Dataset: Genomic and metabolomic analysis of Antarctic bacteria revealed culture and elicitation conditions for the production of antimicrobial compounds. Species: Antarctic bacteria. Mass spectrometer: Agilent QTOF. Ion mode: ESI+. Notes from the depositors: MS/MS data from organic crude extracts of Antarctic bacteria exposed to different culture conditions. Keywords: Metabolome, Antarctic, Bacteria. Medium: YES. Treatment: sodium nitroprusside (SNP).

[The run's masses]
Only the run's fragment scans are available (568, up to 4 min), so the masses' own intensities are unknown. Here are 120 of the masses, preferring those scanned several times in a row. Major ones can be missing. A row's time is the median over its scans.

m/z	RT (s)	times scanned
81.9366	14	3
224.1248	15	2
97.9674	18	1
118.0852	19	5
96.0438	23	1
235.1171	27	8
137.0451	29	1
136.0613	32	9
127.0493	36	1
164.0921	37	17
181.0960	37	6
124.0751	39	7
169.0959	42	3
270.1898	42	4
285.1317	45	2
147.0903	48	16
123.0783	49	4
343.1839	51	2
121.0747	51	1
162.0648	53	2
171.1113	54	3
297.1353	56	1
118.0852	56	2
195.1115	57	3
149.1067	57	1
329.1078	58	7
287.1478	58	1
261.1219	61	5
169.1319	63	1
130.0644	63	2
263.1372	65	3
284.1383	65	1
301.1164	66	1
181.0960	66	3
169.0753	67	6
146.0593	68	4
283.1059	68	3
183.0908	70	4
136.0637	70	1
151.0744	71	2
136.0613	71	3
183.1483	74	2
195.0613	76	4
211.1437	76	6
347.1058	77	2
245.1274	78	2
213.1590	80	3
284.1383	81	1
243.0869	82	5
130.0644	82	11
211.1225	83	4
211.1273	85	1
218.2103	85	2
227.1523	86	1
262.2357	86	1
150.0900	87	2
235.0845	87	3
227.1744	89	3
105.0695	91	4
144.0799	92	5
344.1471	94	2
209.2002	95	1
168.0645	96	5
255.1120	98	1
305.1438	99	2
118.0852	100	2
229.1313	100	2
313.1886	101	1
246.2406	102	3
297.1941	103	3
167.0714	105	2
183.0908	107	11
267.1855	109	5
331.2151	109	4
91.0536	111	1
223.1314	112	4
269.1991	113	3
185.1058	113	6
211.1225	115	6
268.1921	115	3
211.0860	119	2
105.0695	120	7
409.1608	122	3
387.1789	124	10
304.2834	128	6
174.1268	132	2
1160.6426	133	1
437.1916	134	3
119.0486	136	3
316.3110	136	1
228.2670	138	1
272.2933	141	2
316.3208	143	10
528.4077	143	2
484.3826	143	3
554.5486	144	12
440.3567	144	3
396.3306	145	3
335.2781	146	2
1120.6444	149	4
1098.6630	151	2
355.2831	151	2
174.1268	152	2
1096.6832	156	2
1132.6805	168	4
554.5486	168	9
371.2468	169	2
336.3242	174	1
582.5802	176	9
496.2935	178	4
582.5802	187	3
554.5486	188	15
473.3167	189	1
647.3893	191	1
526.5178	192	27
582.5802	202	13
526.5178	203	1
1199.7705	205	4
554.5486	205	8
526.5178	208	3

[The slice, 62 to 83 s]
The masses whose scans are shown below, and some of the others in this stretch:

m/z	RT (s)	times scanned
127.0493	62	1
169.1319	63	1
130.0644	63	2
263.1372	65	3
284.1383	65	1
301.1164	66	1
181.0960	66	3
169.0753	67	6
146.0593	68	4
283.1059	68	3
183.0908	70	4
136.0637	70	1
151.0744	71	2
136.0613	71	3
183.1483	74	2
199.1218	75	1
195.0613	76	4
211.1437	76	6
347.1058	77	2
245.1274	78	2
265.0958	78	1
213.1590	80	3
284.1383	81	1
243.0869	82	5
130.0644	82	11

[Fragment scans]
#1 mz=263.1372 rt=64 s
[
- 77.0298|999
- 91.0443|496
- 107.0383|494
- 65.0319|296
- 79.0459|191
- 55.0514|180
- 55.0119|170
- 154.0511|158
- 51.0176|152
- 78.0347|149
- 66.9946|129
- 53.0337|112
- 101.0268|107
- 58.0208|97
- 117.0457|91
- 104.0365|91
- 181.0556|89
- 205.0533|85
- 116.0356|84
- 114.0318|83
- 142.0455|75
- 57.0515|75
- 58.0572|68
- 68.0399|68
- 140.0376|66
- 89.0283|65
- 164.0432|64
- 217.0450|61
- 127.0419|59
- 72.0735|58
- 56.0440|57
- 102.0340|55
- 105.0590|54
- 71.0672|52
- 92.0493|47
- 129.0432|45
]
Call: Ion formula C14H19N2O3+; adduct and structure open. This scan alone may not settle the call. Much of the strong signal is not assigned to this ion.

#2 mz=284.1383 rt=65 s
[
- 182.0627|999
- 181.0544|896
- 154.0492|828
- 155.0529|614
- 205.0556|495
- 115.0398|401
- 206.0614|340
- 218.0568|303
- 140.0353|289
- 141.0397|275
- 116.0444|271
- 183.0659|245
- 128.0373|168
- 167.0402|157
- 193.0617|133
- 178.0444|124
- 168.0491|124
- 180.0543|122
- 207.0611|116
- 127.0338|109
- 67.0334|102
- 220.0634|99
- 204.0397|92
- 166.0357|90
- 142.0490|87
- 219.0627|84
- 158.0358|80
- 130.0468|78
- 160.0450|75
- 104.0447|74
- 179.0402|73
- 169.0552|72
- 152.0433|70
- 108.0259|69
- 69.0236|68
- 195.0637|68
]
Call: Ion formula C16H18N3O2+; adduct and structure open. This scan alone may not settle the call. Much of the strong signal is not assigned to this ion.

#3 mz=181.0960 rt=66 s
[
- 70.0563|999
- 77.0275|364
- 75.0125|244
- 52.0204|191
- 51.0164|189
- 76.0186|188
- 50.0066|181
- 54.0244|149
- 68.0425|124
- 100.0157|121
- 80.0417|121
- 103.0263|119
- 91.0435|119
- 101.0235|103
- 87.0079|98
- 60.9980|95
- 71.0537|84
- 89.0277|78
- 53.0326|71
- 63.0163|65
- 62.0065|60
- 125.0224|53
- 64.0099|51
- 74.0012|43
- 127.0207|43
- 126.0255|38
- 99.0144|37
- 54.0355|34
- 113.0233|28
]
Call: Tentative composition C9H13N2O2+. This ion alone may not settle the call. Much of the strong signal is not assigned to this ion.

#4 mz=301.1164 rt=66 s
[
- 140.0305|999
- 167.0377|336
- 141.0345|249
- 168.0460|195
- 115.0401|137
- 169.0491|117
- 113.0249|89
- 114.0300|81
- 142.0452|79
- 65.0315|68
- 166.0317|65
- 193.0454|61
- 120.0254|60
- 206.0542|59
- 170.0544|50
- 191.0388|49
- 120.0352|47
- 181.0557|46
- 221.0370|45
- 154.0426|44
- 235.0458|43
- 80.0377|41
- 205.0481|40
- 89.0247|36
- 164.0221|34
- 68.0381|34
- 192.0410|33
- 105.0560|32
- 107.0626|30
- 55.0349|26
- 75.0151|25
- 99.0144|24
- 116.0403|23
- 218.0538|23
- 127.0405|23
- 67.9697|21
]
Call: Ion formula C16H17N2O4+; adduct and structure open. This scan alone may not settle the call.

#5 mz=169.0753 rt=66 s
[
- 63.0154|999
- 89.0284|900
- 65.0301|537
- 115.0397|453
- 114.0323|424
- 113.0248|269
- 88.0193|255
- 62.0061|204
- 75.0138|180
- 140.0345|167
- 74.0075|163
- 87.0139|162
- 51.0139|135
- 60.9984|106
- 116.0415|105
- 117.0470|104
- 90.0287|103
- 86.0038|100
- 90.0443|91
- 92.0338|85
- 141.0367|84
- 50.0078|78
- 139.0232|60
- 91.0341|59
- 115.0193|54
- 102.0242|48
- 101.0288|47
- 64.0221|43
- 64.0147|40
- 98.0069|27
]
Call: Ion formula C11H9N2+; adduct and structure open. This scan alone may not settle the call. Much of the strong signal is not assigned to this ion.

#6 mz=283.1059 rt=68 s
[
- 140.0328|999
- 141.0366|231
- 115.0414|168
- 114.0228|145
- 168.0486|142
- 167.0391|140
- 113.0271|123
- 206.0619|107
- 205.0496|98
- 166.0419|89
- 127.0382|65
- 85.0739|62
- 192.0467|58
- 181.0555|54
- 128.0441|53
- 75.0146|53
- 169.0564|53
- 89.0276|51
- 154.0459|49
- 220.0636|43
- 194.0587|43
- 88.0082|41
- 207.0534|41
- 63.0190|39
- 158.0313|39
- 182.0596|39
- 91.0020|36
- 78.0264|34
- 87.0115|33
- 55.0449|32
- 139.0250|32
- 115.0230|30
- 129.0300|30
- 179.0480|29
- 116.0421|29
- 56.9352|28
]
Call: C16H15N2O3+; most likely C16H14N2O3 as [M+H]+. No structure assigned. (p = 0.90). Class: Harmala alkaloids. This scan alone may not settle the call.
Fragment ions: 127.0382 C6H7O3+; 140.0328 C6H6NO3+; 194.0587 C13H8NO+ (C3H7NO2 lost); 207.0534 C13H7N2O+ (C3H8O2 lost)

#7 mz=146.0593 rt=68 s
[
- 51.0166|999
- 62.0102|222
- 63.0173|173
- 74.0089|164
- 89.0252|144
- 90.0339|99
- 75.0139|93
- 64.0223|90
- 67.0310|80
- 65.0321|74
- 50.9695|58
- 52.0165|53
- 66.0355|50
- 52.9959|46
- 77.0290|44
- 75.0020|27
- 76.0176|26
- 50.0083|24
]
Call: Ion formula C9H8NO+; adduct and structure open. Much of the strong signal is not assigned to this ion.

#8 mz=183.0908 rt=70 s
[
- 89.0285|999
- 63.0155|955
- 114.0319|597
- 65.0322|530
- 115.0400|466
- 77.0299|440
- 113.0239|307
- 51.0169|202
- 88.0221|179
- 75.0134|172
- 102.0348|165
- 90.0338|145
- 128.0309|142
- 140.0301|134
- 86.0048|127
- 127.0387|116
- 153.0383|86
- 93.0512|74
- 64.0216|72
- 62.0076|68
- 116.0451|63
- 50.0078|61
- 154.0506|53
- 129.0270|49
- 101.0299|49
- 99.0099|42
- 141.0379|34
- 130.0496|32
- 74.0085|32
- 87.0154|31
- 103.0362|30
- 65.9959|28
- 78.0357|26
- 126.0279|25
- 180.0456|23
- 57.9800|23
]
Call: Tentative composition C12H11N2+. This scan alone may not settle the call. Much of the strong signal is not assigned to this ion.

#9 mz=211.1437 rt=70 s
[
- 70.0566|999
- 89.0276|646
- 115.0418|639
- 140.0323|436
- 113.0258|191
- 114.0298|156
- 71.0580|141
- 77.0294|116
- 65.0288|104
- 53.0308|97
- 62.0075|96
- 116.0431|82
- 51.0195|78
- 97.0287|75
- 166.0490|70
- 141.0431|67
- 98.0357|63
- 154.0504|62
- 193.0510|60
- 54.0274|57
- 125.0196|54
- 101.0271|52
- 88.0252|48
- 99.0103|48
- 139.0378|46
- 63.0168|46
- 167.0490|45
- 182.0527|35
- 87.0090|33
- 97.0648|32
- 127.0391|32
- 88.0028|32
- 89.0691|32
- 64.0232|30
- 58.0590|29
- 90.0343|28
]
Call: Tentative composition C11H19N2O2+. This scan alone may not settle the call. Much of the strong signal is not assigned to this ion.

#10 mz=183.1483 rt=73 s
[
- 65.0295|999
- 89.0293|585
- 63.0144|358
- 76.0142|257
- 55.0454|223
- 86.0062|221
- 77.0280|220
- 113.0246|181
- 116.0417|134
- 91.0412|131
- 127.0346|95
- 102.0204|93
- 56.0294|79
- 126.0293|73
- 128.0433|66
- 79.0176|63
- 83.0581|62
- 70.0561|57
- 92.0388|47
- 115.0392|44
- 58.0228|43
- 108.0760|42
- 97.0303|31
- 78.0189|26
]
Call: Tentative composition C10H19N2O+. This scan alone may not settle the call. Much of the strong signal is not assigned to this ion.

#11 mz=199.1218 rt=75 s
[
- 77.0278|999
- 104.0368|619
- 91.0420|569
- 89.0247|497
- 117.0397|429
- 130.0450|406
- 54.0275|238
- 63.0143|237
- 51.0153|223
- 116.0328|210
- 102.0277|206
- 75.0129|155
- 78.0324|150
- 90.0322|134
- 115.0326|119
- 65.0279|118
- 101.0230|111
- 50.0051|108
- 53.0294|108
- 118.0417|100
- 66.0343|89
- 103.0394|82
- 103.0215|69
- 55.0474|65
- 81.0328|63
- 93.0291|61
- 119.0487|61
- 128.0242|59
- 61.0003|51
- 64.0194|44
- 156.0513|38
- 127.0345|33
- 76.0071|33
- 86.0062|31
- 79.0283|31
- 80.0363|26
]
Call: Ion formula C13H15N2+; adduct and structure open. This scan alone may not settle the call. Much of the strong signal is not assigned to this ion.

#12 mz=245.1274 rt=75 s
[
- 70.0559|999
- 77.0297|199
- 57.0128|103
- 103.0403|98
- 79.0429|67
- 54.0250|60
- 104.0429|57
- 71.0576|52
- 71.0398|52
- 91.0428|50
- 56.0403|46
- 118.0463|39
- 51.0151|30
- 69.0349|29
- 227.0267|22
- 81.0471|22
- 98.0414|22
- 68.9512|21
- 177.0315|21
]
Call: Tentative composition C14H17N2O2+. This scan alone may not settle the call. Much of the strong signal is not assigned to this ion.

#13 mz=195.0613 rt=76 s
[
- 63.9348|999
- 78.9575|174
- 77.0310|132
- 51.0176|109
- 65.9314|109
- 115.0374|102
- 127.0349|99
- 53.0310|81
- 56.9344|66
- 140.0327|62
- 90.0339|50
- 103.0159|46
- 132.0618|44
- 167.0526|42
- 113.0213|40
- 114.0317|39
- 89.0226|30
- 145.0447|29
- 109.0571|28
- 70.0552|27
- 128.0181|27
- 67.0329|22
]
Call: Tentative composition C8H12NaO4+. This ion alone may not settle the call. Much of the strong signal is not assigned to this ion.

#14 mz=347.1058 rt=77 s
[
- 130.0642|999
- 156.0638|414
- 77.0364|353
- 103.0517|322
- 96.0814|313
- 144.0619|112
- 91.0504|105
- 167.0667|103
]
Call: Formula candidates: C11H20N2NaO9+ 0.23. By mass alone: 96.0814 C6H10N+.

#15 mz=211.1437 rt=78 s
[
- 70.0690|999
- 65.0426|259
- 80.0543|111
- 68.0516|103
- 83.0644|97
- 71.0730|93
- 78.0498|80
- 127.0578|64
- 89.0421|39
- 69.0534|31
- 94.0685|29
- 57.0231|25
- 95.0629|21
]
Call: C11H19N2O2+; most likely C11H18N2O2 as [M+H]+. No structure assigned. Much of the strong signal is not assigned to this ion.

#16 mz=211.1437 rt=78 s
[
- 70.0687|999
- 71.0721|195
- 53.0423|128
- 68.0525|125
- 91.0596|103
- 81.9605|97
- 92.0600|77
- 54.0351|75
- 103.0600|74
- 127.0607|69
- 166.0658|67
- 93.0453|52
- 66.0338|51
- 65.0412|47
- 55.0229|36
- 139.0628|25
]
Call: Tentative composition C11H19N2O2+. Much of the strong signal is not assigned to this ion.

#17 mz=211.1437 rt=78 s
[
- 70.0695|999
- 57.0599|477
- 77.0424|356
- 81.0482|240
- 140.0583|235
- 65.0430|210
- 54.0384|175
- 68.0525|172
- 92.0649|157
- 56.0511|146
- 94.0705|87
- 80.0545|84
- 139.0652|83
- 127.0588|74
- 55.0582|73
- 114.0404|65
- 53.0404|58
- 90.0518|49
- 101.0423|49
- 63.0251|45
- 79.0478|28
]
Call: Tentative composition C11H19N2O2+. Much of the strong signal is not assigned to this ion.

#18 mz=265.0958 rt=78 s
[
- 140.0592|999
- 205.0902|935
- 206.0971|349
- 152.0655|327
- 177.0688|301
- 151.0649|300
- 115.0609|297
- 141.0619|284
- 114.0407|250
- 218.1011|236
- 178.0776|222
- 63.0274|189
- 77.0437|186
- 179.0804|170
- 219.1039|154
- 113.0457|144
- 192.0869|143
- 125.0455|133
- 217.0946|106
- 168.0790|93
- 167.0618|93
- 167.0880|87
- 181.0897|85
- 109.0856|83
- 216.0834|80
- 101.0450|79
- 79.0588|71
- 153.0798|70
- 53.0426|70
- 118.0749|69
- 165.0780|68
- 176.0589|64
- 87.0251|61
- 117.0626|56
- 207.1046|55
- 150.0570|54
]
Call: Tentative composition C16H13N2O2+. This scan alone may not settle the call.

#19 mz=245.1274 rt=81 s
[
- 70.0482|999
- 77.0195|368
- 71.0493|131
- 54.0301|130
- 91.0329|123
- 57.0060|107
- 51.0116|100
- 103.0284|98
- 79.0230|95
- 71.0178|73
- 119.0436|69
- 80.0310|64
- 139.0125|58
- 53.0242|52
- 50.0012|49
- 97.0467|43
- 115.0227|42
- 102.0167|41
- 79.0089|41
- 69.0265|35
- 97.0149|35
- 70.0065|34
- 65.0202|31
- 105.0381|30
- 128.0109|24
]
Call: Tentative composition C14H17N2O2+. This scan alone may not settle the call. Much of the strong signal is not assigned to this ion.

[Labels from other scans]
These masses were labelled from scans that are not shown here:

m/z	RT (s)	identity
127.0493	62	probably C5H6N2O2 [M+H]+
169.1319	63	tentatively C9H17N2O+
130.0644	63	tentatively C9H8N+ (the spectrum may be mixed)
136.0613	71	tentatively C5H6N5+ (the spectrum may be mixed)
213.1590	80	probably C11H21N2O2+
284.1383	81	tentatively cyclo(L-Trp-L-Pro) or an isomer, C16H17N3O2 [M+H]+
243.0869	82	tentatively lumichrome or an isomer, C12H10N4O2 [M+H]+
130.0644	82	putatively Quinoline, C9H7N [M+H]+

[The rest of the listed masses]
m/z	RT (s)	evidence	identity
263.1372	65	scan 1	probably C14H19N2O3+ (the spectrum may be mixed)
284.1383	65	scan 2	probably C16H18N3O2+ (the spectrum may be mixed)
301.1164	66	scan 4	probably C16H17N2O4+
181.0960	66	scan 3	tentatively C9H13N2O2+ (the spectrum may be mixed)
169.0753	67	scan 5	probably C11H9N2+ (the spectrum may be mixed)
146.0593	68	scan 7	probably C9H8NO+ (the spectrum may be mixed)
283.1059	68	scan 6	probably C16H14N2O3 [M+H]+
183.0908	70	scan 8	tentatively C12H11N2+ (the spectrum may be mixed)
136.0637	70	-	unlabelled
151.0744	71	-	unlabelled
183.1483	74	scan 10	tentatively C10H19N2O+ (the spectrum may be mixed)
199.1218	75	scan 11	probably C13H15N2+ (the spectrum may be mixed)
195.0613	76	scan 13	tentatively C8H12NaO4+ (the spectrum may be mixed)
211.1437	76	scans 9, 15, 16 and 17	probably C11H18N2O2 [M+H]+ (the spectrum may be mixed)
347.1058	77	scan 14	unlabelled
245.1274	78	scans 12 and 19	tentatively C14H17N2O2+ (the spectrum may be mixed)
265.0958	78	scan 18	tentatively C16H13N2O2+